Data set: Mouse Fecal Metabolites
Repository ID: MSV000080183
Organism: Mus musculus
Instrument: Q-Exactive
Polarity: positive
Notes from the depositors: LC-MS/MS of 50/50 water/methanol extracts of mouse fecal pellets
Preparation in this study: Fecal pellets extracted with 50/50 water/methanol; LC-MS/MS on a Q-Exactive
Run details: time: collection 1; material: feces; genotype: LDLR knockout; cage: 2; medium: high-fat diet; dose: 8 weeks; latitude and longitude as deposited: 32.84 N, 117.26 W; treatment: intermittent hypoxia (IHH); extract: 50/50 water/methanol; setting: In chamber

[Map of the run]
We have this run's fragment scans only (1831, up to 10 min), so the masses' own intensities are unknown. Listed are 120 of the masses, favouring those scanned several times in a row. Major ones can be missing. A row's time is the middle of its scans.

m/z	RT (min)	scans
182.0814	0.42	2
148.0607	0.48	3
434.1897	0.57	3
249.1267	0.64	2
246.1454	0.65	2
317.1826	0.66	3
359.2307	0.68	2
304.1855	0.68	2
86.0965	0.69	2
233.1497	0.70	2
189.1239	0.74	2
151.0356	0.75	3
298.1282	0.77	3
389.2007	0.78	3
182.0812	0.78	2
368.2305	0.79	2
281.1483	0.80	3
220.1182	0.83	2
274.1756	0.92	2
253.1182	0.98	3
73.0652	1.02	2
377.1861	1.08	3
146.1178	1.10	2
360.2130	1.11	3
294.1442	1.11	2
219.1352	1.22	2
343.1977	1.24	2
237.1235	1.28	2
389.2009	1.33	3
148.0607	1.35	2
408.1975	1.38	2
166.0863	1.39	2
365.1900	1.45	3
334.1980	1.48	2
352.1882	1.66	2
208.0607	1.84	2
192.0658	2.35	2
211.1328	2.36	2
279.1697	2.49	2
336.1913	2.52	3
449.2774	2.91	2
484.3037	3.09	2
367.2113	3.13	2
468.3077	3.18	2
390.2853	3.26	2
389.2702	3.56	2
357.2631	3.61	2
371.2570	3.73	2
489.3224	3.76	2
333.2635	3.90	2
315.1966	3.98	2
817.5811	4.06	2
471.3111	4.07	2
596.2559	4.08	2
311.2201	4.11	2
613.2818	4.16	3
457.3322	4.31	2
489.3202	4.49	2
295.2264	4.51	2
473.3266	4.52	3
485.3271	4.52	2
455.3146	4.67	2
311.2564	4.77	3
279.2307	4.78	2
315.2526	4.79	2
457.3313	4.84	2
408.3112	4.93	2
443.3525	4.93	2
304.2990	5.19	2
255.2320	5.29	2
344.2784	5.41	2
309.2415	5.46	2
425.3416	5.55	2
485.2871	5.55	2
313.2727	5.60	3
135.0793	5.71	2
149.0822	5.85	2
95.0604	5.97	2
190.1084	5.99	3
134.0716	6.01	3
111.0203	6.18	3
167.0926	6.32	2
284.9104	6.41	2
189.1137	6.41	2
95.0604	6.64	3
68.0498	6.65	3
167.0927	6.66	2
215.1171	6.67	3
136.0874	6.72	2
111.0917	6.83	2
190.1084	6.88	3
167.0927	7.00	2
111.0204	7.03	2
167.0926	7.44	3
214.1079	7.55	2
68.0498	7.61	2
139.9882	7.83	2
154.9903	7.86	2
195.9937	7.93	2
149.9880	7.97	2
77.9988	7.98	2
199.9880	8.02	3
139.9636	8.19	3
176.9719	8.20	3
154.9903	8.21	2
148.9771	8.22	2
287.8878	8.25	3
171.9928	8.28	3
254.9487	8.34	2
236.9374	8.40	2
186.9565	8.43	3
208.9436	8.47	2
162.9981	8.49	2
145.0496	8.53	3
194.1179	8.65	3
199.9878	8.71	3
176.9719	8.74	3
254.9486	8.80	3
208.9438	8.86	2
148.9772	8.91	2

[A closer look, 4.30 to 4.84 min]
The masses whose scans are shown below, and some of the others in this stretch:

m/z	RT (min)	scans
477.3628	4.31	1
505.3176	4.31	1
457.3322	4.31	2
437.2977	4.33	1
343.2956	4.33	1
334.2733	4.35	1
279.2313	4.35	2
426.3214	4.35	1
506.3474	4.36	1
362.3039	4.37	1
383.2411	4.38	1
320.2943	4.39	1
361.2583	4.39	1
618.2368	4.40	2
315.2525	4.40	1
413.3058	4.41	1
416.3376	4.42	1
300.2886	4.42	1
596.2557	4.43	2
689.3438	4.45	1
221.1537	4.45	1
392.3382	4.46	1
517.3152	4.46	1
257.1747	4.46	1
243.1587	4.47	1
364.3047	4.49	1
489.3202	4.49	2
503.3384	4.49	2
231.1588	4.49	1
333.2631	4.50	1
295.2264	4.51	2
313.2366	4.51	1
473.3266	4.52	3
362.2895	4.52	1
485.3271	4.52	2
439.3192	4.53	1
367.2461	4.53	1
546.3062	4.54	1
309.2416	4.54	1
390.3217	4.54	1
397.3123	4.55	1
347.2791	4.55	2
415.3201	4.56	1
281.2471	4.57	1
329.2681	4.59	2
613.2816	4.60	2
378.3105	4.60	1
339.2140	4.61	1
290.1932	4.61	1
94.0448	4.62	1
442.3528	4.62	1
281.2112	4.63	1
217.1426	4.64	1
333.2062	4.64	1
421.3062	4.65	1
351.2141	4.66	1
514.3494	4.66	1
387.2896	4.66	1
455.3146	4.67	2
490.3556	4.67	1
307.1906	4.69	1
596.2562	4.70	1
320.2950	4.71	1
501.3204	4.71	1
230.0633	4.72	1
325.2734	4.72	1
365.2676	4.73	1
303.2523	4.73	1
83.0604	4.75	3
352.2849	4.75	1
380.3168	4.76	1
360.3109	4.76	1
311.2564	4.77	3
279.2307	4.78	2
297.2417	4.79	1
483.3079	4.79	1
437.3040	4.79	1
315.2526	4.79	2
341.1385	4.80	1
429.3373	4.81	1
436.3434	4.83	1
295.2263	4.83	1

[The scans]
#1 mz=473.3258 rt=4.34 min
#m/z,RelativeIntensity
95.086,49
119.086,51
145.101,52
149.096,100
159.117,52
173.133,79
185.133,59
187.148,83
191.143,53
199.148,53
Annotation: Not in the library, but it fragments like a known compound (C=C(C)C1CCC2(C(=O)O)CCC3(C)C(CCC4C5(C)CCC(=O)C(C)(C)C5C(O)CC43C)C12) offset by +1.9793 = +O -CH2. So [M+H]+ of C29H44O5. The formula is firmer than the structure.
Peaks:
- m/z 95.086 C7H11+
- m/z 119.086 C9H11+
- m/z 145.101 C11H13+
- m/z 149.096 C10H13O+
- m/z 159.117 C12H15+
- m/z 173.133 C13H17+
- m/z 185.133 C14H17+
- m/z 187.148 C14H19+
- m/z 191.143 C13H19O+
- m/z 199.148 C15H19+

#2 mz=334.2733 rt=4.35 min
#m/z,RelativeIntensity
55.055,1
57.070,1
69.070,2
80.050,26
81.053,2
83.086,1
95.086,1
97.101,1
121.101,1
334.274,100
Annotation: Likely 16-pyridin-1-ium-1-ylhexadecanoic acid, O=C(O)CCCCCCCCCCCCCCC[n+]1ccccc1 or a close isomer (C21H36NO2, [M]+). Estimated probability 0.73.
Peaks:
- m/z 57.070 C4H9+
- m/z 69.070 C5H9+
- m/z 80.050 C5H6N+
- m/z 83.086 C6H11+
- m/z 334.274 C21H36NO2+ precursor

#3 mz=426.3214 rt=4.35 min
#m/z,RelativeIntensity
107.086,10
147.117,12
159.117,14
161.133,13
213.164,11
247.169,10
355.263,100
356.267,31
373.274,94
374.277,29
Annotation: C24H40O5, seen as [M+NH4]+. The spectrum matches cholic acid, CC(CCC(=O)O)C1CCC2C3C(O)CC4CC(O)CCC4(C)C3CC(O)C12C (MSI level 2). Isomers are not excluded.
Peaks:
- m/z 107.086 C8H11+
- m/z 147.117 C11H15+
- m/z 159.117 C12H15+
- m/z 161.133 C12H17+
- m/z 213.164 C16H21+
- m/z 355.263 C24H35O2+
- m/z 373.274 C24H37O3+ (loss of 2 H2O + NH3)

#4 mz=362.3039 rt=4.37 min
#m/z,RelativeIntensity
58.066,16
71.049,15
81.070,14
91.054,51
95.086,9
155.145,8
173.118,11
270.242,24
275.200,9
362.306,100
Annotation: Tentatively C[N+](C)(CCCCCCCCCCCCCC(=O)O)Cc1ccccc1 or a related isomer (C23H40NO2, [M]+). Estimated probability 0.51. Class: Benzene and substituted derivatives.
Chance of each structure for C23H40NO2 [M]+:
- 0.42 C[N+](C)(CCCCCCCCCCCCCC(=O)O)Cc1ccccc1
- 0.58 other
Peaks:
- m/z 58.066 C3H8N+
- m/z 71.049 C4H7O+
- m/z 81.070 C6H9+
- m/z 91.054 C7H7+
- m/z 95.086 C7H11+
- m/z 270.242 C16H32NO2+ (loss of C7H8)
- m/z 275.200 C18H27O2+ (loss of C5H13N)
- m/z 362.306 C23H40NO2+ precursor

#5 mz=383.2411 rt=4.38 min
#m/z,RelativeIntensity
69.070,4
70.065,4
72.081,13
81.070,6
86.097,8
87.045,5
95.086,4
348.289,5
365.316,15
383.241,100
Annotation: Fragments with one fitting formula: 95.086 C7H11+, 87.045 C4H7O2+, 86.097 C5H12N+, 81.070 C6H9+, 72.081 C4H10N+, 70.065 C4H8N+, 69.070 C5H9+. Often a marker: 86.097 (leucine or isoleucine immonium), 70.065 (proline immonium); isomers are possible.

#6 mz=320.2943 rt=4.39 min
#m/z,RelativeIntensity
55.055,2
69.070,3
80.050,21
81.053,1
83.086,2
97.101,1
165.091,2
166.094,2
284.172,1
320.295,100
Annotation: Likely formula C21H38NO ([M]+, ion C21H38NO+). Estimated probability 0.83. Class: Pyridines and derivatives.
Chance of each structure for C21H38NO [M]+:
- 0.16 16-pyridin-1-ium-1-ylhexadecan-1-ol, OCCCCCCCCCCCCCCCC[n+]1ccccc1
- 0.84 other
Peaks:
- m/z 55.055 C4H7+
- m/z 69.070 C5H9+
- m/z 80.050 C5H6N+
- m/z 83.086 C6H11+
- m/z 97.101 C7H13+
- m/z 320.295 C21H38NO+ precursor

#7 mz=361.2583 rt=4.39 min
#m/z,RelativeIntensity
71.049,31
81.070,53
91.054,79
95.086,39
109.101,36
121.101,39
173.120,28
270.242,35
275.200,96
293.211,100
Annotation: Tentatively the lipid FA 18:1;O4 methyl ester (C19H36O6, [M+H]+). Estimated probability 0.58.
Peaks:
- m/z 71.049 C4H7O+
- m/z 81.070 C6H9+
- m/z 91.054 C7H7+
- m/z 95.086 C7H11+
- m/z 109.101 C8H13+
- m/z 275.200 C18H27O2+
- m/z 293.211 C18H29O3+

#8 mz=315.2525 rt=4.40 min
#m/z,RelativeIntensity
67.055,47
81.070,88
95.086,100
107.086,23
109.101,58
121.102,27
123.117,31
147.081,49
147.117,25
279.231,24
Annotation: Likely formula C18H34O4 ([M+H]+, ion C18H35O4+). Estimated probability 0.80.
Peaks:
- m/z 67.055 C5H7+
- m/z 81.070 C6H9+
- m/z 95.086 C7H11+
- m/z 107.086 C8H11+
- m/z 109.101 C8H13+
- m/z 123.117 C9H15+
- m/z 147.081 C10H11O+
- m/z 147.117 C11H15+
- m/z 279.231 C18H31O2+ (loss of 2 H2O)

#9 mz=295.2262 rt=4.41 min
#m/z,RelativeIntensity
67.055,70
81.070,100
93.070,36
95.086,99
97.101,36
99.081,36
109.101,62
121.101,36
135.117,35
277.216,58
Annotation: Likely formula C18H30O3 ([M+H]+, ion C18H31O3+). Estimated probability 0.80.
Peaks:
- m/z 67.055 C5H7+
- m/z 81.070 C6H9+
- m/z 93.070 C7H9+
- m/z 95.086 C7H11+
- m/z 97.101 C7H13+
- m/z 99.081 C6H11O+
- m/z 109.101 C8H13+
- m/z 135.117 C10H15+
- m/z 277.216 C18H29O2+ (loss of H2O)

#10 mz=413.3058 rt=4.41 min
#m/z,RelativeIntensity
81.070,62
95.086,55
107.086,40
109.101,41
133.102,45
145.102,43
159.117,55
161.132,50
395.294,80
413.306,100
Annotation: Losses from the precursor: H2O to 395.294. Fragments with one fitting formula: 161.132 C12H17+, 159.117 C12H15+, 145.102 C11H13+, 133.102 C10H13+, 109.101 C8H13+, 107.086 C8H11+, 95.086 C7H11+, 81.070 C6H9+.

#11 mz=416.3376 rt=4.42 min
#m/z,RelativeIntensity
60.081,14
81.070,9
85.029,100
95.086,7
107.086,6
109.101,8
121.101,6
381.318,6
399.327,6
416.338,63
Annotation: CAR 16:0;O, C23H45NO5, [M+H]+; acylcarnitine by its class-specific fragments.
Peaks:
- m/z 60.081 C3H10N+
- m/z 81.070 C6H9+
- m/z 85.029 C4H5O2+
- m/z 95.086 C7H11+
- m/z 107.086 C8H11+
- m/z 109.101 C8H13+
- m/z 416.338 C23H46NO5+ precursor

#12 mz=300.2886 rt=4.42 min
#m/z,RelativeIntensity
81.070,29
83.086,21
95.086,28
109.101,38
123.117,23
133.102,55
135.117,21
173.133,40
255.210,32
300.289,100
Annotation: Likely formula C18H34O2 ([M+NH4]+, ion C18H38NO2+). A better scan would help confirm this. Estimated probability 0.71.
Peaks:
- m/z 81.070 C6H9+
- m/z 83.086 C6H11+
- m/z 95.086 C7H11+
- m/z 109.101 C8H13+
- m/z 123.117 C9H15+
- m/z 133.102 C10H13+
- m/z 135.117 C10H15+
- m/z 300.289 C18H38NO2+ precursor

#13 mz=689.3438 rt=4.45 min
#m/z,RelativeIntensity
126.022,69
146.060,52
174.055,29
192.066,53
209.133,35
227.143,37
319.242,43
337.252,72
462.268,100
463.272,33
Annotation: No confident match or formula.

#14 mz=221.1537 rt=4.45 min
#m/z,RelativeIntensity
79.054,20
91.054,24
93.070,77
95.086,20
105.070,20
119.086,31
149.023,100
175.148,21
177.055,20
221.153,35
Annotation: The ion is C14H21O2+. Estimated probability 0.99.
Peaks:
- m/z 79.054 C6H7+
- m/z 91.054 C7H7+
- m/z 93.070 C7H9+
- m/z 95.086 C7H11+
- m/z 105.070 C8H9+
- m/z 119.086 C9H11+
- m/z 175.148 C13H19+ (loss of CH2O2)
- m/z 221.153 C14H21O2+ precursor

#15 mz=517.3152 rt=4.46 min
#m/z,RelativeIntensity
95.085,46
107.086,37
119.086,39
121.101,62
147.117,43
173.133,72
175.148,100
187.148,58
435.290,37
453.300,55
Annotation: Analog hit: ilexgeninA | CC1CCC2(C(=O)O)CCC3(C)C(=CCC4C5(C)CCC(O)C(C)(C(=O)O)C5CCC43C)C2C1(C)O | [M+H]+ | delta +13.9793 | +O -H2. So [M+H]+ of C30H44O7. Most simply CH2 oxidized to a carbonyl, position undetermined. The link is tentative.
Peaks:
- m/z 95.085 C7H11+
- m/z 107.086 C8H11+
- m/z 119.086 C9H11+
- m/z 147.117 C11H15+
- m/z 173.133 C13H17+
- m/z 175.148 C13H19+
- m/z 187.148 C14H19+
- m/z 435.290 C29H39O3+
- m/z 453.300 C29H41O4+ (loss of CH2O2 + H2O)

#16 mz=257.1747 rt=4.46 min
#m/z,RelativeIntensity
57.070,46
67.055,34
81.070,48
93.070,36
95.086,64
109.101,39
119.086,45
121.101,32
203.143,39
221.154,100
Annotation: Tentatively the lipid FA 14:2;O2 (C14H24O4, [M+H]+). Estimated probability 0.55.
Peaks:
- m/z 57.070 C4H9+
- m/z 67.055 C5H7+
- m/z 81.070 C6H9+
- m/z 93.070 C7H9+
- m/z 95.086 C7H11+
- m/z 109.101 C8H13+
- m/z 119.086 C9H11+
- m/z 203.143 C14H19O+ (loss of 3 H2O)
- m/z 221.154 C14H21O2+ (loss of 2 H2O)

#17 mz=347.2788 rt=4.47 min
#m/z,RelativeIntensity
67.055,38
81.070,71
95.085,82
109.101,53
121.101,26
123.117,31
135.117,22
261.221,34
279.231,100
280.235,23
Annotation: Likely formula C19H38O5 ([M+H]+, ion C19H39O5+). Estimated probability 0.99.
Chance of each structure for C19H38O5 [M+H]+:
- 0.04 methyl 9,10,18-trihydroxyoctadecanoate, COC(=O)CCCCCCCC(O)C(O)CCCCCCCCO
- 0.04 9,18-dihydroxy-10-methoxyoctadecanoic acid, COC(CCCCCCCCO)C(O)CCCCCCCC(=O)O
- 0.04 10,18-dihydroxy-9-methoxyoctadecanoic acid, COC(CCCCCCCC(=O)O)C(O)CCCCCCCCO
- 0.88 other
Peaks:
- m/z 67.055 C5H7+
- m/z 81.070 C6H9+
- m/z 95.085 C7H11+
- m/z 109.101 C8H13+
- m/z 123.117 C9H15+
- m/z 135.117 C10H15+
- m/z 261.221 C18H29O+
- m/z 279.231 C18H31O2+

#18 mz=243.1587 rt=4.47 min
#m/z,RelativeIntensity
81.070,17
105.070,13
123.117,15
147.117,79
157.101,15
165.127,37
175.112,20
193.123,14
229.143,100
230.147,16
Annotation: Tentatively the lipid FA 12:2;O2 methyl ester (C13H22O4, [M+H]+). Estimated probability 0.54.
Peaks:
- m/z 81.070 C6H9+
- m/z 105.070 C8H9+
- m/z 123.117 C9H15+
- m/z 147.117 C11H15+
- m/z 157.101 C12H13+
- m/z 165.127 C11H17O+ (loss of C2H6O3)
- m/z 175.112 C12H15O+
- m/z 193.123 C12H17O2+
- m/z 229.143 C12H21O4+ (loss of CH2)

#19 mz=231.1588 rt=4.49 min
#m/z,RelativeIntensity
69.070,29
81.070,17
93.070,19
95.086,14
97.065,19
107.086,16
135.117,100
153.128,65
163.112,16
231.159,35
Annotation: Tentatively 11-methoxy-11-oxoundecanoic acid, COC(=O)CCCCCCCCCC(=O)O or a related isomer (C12H22O4, [M+H]+). Estimated probability 0.51.
Chance of each structure for C12H22O4 [M+H]+:
- 0.22 11-methoxy-11-oxoundecanoic acid, COC(=O)CCCCCCCCCC(=O)O
- 0.13 Dodecanedioic acid, O=C(O)CCCCCCCCCCC(=O)O
- 0.65 other
Peaks:
- m/z 69.070 C5H9+
- m/z 81.070 C6H9+
- m/z 93.070 C7H9+
- m/z 95.086 C7H11+
- m/z 97.065 C6H9O+
- m/z 107.086 C8H11+
- m/z 135.117 C10H15+
- m/z 153.128 C10H17O+ (loss of C2H6O3)
- m/z 163.112 C11H15O+
- m/z 231.159 C12H23O4+ precursor

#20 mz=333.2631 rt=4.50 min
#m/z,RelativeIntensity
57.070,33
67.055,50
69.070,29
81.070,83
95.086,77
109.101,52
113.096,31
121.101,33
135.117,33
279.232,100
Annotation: Likely formula C18H36O5 ([M+H]+, ion C18H37O5+). Estimated probability 0.97.
Chance of each structure for C18H36O5 [M+H]+:
- 0.09 9,11,12-trihydroxyoctadecanoic acid, CCCCCCC(O)C(O)CC(O)CCCCCCCC(=O)O
- 0.06 10,11,12-trihydroxyoctadecanoic acid, CCCCCCC(O)C(O)C(O)CCCCCCCCC(=O)O
- 0.05 9,10,12-trihydroxyoctadecanoic acid, CCCCCCC(O)CC(O)C(O)CCCCCCCC(=O)O
- 0.80 other
Peaks:
- m/z 57.070 C4H9+
- m/z 67.055 C5H7+
- m/z 69.070 C5H9+
- m/z 81.070 C6H9+
- m/z 95.086 C7H11+
- m/z 109.101 C8H13+
- m/z 113.096 C7H13O+
- m/z 135.117 C10H15+
- m/z 279.232 C18H31O2+ (loss of 3 H2O)

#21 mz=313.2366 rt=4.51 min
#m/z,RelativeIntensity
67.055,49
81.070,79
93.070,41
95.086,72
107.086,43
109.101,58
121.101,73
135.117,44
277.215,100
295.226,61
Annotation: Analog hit: FA 18:2;O3 | [M+H-H2O]+ | delta +2.0157 | +H2. That gives C18H33O4+. Probably two more hydrogens (a reduced form); the site is not known. The link is tentative.
Peaks:
- m/z 67.055 C5H7+
- m/z 81.070 C6H9+
- m/z 93.070 C7H9+
- m/z 95.086 C7H11+
- m/z 107.086 C8H11+
- m/z 109.101 C8H13+
- m/z 135.117 C10H15+
- m/z 277.215 C18H29O2+ (loss of 2 H2O)
- m/z 295.226 C18H31O3+ (loss of H2O)

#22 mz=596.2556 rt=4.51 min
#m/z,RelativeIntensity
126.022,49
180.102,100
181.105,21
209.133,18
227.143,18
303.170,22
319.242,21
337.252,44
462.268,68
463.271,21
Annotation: Tentatively 3-Sulfocholyltaurine, CC(CCC(=O)NCCS(=O)(=O)O)C1CCC2C3C(O)CC4CC(OS(=O)(=O)O)CCC4(C)C3CC(O)C12C or a related isomer (C26H45NO10S2, [M+H]+). Estimated probability 0.52.
Chance of each structure for C26H45NO10S2 [M+H]+:
- 0.17 3-Sulfocholyltaurine, CC(CCC(=O)NCCS(=O)(=O)O)C1CCC2C3C(O)CC4CC(OS(=O)(=O)O)CCC4(C)C3CC(O)C12C
- 0.09 CC(CCC(=O)NCCS(=O)(=O)O)C1CCC2C3C(OS(=O)(=O)O)CC4CC(O)CCC4(C)C3CC(O)C12C
- 0.05 CC(CCC(=O)NCCS(=O)(=O)O)C1CCC2C3C(OS(=O)(=O)O)C(O)C4CC(O)CCC4(C)C3CCC12C
- 0.69 other
Peaks:
- m/z 126.022 C2H8NO3S+
- m/z 180.102 C10H14NO2+
- m/z 209.133 C16H17+
- m/z 227.143 C16H19O+
- m/z 319.242 C24H31+
- m/z 337.252 C24H33O+

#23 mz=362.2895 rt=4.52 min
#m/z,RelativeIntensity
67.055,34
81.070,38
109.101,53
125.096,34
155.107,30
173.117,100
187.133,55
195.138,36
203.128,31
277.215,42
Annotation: Likely formula C19H36O5 ([M+NH4]+, ion C19H40NO5+). Estimated probability 0.97. Class: Fatty Acyls.
Peaks:
- m/z 67.055 C5H7+
- m/z 81.070 C6H9+
- m/z 109.101 C8H13+
- m/z 125.096 C8H13O+
- m/z 155.107 C9H15O2+
- m/z 173.117 C9H17O3+
- m/z 187.133 C10H19O3+
- m/z 195.138 C12H19O2+
- m/z 203.128 C10H19O4+
- m/z 277.215 C18H29O2+

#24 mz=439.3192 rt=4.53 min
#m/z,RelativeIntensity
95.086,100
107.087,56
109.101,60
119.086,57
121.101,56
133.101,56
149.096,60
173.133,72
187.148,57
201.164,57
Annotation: Fragments with one fitting formula: 173.133 C13H17+, 133.101 C10H13+, 119.086 C9H11+, 109.101 C8H13+, 107.087 C8H11+, 95.086 C7H11+. Tentative formulas, best first: C24H43N2O5+ 0.13.

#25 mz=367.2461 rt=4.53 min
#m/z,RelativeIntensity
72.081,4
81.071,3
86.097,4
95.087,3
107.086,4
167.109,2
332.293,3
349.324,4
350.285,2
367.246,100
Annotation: Elutes with scan 23, and the two masses fit one molecule, C19H36O5, as [M+NH4]+ there and [M+Na]+ here. Going by this scan only: Fragments with one fitting formula: 107.086 C8H11+, 95.087 C7H11+, 86.097 C5H12N+, 81.071 C6H9+, 72.081 C4H10N+. Often a marker: 86.097 (leucine or isoleucine immonium); isomers are possible.

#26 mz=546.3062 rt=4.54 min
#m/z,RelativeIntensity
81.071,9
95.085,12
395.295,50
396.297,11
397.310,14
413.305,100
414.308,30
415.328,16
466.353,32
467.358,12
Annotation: Tentative composition C27H48NO8S+. A better scan would help confirm this.

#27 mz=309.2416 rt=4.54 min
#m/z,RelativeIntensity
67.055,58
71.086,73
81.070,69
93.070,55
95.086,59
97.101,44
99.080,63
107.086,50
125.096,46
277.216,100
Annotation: Appears at about the same time as scan 23, and the two masses fit one molecule, C19H36O5, as [M+NH4]+ there and [M+H-2H2O]+ here. Going by this scan only: Tentatively the lipid FA 18:3;O methyl ester (C19H32O3, [M+H]+). Estimated probability 0.62.
Peaks:
- m/z 67.055 C5H7+
- m/z 71.086 C5H11+
- m/z 81.070 C6H9+
- m/z 93.070 C7H9+
- m/z 95.086 C7H11+
- m/z 97.101 C7H13+
- m/z 99.080 C6H11O+
- m/z 107.086 C8H11+
- m/z 125.096 C8H13O+
- m/z 277.216 C18H29O2+ (loss of CH4O)

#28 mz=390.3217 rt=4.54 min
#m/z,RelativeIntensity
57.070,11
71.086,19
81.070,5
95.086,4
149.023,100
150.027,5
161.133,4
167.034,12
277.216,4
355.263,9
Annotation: The ion is C21H44NO5+. A better scan would help confirm this.

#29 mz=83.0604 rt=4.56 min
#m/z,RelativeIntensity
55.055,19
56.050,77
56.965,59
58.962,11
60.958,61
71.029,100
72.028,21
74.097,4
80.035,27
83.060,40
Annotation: The ion is C4H7N2+. A better scan would help confirm this. Some main peaks are unassigned, so the spectrum may be mixed.

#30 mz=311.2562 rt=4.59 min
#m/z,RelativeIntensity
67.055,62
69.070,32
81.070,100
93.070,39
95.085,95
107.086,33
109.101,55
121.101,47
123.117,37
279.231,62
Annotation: The ion is C19H35O3+. A better scan would help confirm this. Estimated probability 0.91.
Peaks:
- m/z 67.055 C5H7+
- m/z 69.070 C5H9+
- m/z 81.070 C6H9+
- m/z 93.070 C7H9+
- m/z 95.085 C7H11+
- m/z 107.086 C8H11+
- m/z 109.101 C8H13+
- m/z 123.117 C9H15+
- m/z 279.231 C18H31O2+ (loss of CH4O)

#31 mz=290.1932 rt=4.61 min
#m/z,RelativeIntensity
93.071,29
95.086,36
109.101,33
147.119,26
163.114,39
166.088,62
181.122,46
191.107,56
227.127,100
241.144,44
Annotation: Fragments with one fitting formula: 109.101 C8H13+, 95.086 C7H11+, 93.071 C7H9+.

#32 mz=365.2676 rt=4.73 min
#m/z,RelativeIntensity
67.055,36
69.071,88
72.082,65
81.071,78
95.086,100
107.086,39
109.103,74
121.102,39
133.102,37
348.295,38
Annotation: Fragments with one fitting formula: 133.102 C10H13+, 109.103 C8H13+, 107.086 C8H11+, 95.086 C7H11+, 81.071 C6H9+, 72.082 C4H10N+, 69.071 C5H9+, 67.055 C5H7+.

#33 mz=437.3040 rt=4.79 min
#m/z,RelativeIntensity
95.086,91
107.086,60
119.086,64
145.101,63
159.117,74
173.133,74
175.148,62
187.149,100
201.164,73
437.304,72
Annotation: Fragments with one fitting formula: 173.133 C13H17+, 159.117 C12H15+, 145.101 C11H13+, 119.086 C9H11+, 107.086 C8H11+, 95.086 C7H11+.

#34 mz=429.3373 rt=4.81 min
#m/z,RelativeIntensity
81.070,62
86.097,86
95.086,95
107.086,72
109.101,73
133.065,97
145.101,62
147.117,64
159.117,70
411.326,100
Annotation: Losses from the precursor: H2O to 411.326. Fragments with one fitting formula: 159.117 C12H15+, 147.117 C11H15+, 145.101 C11H13+, 109.101 C8H13+, 107.086 C8H11+, 95.086 C7H11+, 86.097 C5H12N+, 81.070 C6H9+. Often a marker: 86.097 (leucine or isoleucine immonium); isomers are possible.

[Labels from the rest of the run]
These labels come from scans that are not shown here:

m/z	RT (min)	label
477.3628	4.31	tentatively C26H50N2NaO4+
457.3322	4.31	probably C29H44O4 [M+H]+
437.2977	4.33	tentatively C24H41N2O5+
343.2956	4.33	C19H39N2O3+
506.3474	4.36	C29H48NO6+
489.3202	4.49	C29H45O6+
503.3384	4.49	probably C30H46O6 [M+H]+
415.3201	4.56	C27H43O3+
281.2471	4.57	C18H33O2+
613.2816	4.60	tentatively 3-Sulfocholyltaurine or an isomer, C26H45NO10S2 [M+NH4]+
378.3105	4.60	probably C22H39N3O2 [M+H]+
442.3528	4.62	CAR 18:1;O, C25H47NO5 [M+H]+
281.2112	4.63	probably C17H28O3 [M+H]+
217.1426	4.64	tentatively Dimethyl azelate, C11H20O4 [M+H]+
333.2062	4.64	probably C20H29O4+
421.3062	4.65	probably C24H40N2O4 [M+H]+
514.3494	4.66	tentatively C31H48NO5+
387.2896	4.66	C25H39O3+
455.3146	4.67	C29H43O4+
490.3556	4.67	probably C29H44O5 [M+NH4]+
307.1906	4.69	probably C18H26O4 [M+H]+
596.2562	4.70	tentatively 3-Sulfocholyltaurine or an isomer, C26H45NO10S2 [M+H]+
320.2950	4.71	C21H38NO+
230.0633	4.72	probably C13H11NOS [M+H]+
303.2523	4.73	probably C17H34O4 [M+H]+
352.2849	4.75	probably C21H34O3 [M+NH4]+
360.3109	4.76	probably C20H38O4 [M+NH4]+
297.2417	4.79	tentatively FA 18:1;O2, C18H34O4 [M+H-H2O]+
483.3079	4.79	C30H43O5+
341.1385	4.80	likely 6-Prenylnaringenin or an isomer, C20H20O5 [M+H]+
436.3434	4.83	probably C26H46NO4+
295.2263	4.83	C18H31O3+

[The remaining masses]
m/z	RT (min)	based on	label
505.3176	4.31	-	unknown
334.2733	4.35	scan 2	likely 16-pyridin-1-ium-1-ylhexadecanoic acid or an isomer, C21H36NO2 [M]+
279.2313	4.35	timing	probably [M+H-2H2O]+ of the molecule that gives 315.2525 (C18H34O4)
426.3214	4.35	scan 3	putatively cholic acid, C24H40O5 [M+NH4]+
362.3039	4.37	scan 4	tentatively C[N+](C)(CCCCCCCCCCCCCC(=O)O)Cc1ccccc1 or an isomer, C23H40NO2 [M]+
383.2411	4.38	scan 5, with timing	probably [M+Na]+ of the molecule that gives 361.2583 (tentatively FA 18:1;O4 methyl ester)
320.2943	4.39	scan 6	probably C21H38NO [M]+
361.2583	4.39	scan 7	tentatively FA 18:1;O4 methyl ester, C19H36O6 [M+H]+
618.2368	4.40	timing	probably [M+Na]+ of the molecule that gives 596.2557 (tentatively 3-Sulfocholyltaurine or an isomer)
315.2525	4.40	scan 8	probably C18H34O4 [M+H]+
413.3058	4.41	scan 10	unknown
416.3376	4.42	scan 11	CAR 16:0;O, C23H45NO5 [M+H]+
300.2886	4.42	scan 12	probably C18H34O2 [M+NH4]+
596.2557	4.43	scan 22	tentatively 3-Sulfocholyltaurine or an isomer, C26H45NO10S2 [M+H]+
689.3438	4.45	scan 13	unknown
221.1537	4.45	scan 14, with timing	probably [M+H-2H2O]+ of the molecule that gives 257.1747 (tentatively FA 14:2;O2)
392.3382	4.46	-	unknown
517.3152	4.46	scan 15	probably C30H44O7 [M+H]+
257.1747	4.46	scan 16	tentatively FA 14:2;O2, C14H24O4 [M+H]+
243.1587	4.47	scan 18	tentatively FA 12:2;O2 methyl ester, C13H22O4 [M+H]+
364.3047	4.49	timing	probably [M+NH4]+ of the molecule that gives 347.2791 (C19H38O5)
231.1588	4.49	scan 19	tentatively 11-methoxy-11-oxoundecanoic acid or an isomer, C12H22O4 [M+H]+
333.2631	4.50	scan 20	probably C18H36O5 [M+H]+
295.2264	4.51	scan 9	probably C18H30O3 [M+H]+
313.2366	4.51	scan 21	C18H33O4+
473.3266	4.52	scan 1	probably C29H44O5 [M+H]+
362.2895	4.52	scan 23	probably C19H36O5 [M+NH4]+
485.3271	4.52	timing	probably [M+H-H2O]+ of the molecule that gives 503.3384 (C30H46O6)
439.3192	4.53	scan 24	unknown
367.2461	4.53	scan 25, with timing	probably [M+Na]+ of the molecule that gives 362.2895 (C19H36O5)
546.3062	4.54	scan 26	tentatively C27H48NO8S+
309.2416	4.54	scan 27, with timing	tentatively FA 18:3;O methyl ester, C19H32O3 [M+H]+, though it may just be [M+H-2H2O]+ of the molecule that gives 362.2895 (C19H36O5)
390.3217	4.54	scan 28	probably C21H44NO5+
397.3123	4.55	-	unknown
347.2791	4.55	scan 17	probably C19H38O5 [M+H]+
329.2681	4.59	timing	probably [M+H-H2O]+ of the molecule that gives 347.2791 (C19H38O5)
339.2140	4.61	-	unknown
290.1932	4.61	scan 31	unknown
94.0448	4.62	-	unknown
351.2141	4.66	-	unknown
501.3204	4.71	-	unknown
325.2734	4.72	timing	probably [M+H-H2O]+ of the molecule that gives 360.3109 (C20H38O4)
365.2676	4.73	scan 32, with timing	probably [M+Na]+ of the molecule that gives 360.3109 (C20H38O4)
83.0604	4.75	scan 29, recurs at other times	probably C4H7N2+ (the spectrum may be mixed) (perhaps background, or a peak's tail)
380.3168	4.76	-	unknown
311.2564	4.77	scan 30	probably C19H35O3+
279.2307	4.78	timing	probably [M+H-2H2O]+ of the molecule that gives 297.2417 (tentatively FA 18:1;O2)
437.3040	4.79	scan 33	unknown
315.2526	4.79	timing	probably [M+H]+ of the molecule that gives 297.2417 (tentatively FA 18:1;O2)
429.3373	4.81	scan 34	unknown

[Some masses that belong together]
- At 4.39 min, 2 masses probably come from one molecule, tentatively FA 18:1;O4 methyl ester (C19H36O6): 361.2583 [M+H]+ and 383.2411 [M+Na]+.
- At 4.40 min, 2 masses probably come from one molecule, C18H34O4: 315.2525 [M+H]+ and 279.2313 [M+H-2H2O]+.
- At 4.43 min, 2 masses probably come from one molecule, tentatively 3-Sulfocholyltaurine or an isomer (C26H45NO10S2): 596.2557 [M+H]+ and 618.2368 [M+Na]+.
- At 4.46 min, 2 masses probably come from one molecule, tentatively FA 14:2;O2 (C14H24O4): 257.1747 [M+H]+ and 221.1537 [M+H-2H2O]+.
- At 4.49 min, 2 masses probably come from one molecule, C30H46O6: 503.3384 [M+H]+ and 485.3271 [M+H-H2O]+.
- At 4.52 min, 2 masses probably come from one molecule, C19H36O5: 362.2895 [M+NH4]+ and 367.2461 [M+Na]+.
- At 4.55 min, 3 masses probably come from one molecule, C19H38O5: 347.2791 [M+H]+, 364.3047 [M+NH4]+ and 329.2681 [M+H-H2O]+.
- At 4.76 min, 3 masses probably come from one molecule, C20H38O4: 360.3109 [M+NH4]+, 365.2676 [M+Na]+ and 325.2734 [M+H-H2O]+.
- At 4.79 min, 3 masses probably come from one molecule, tentatively FA 18:1;O2 (C18H34O4): 297.2417 [M+H-H2O]+, 315.2526 [M+H]+ and 279.2307 [M+H-2H2O]+.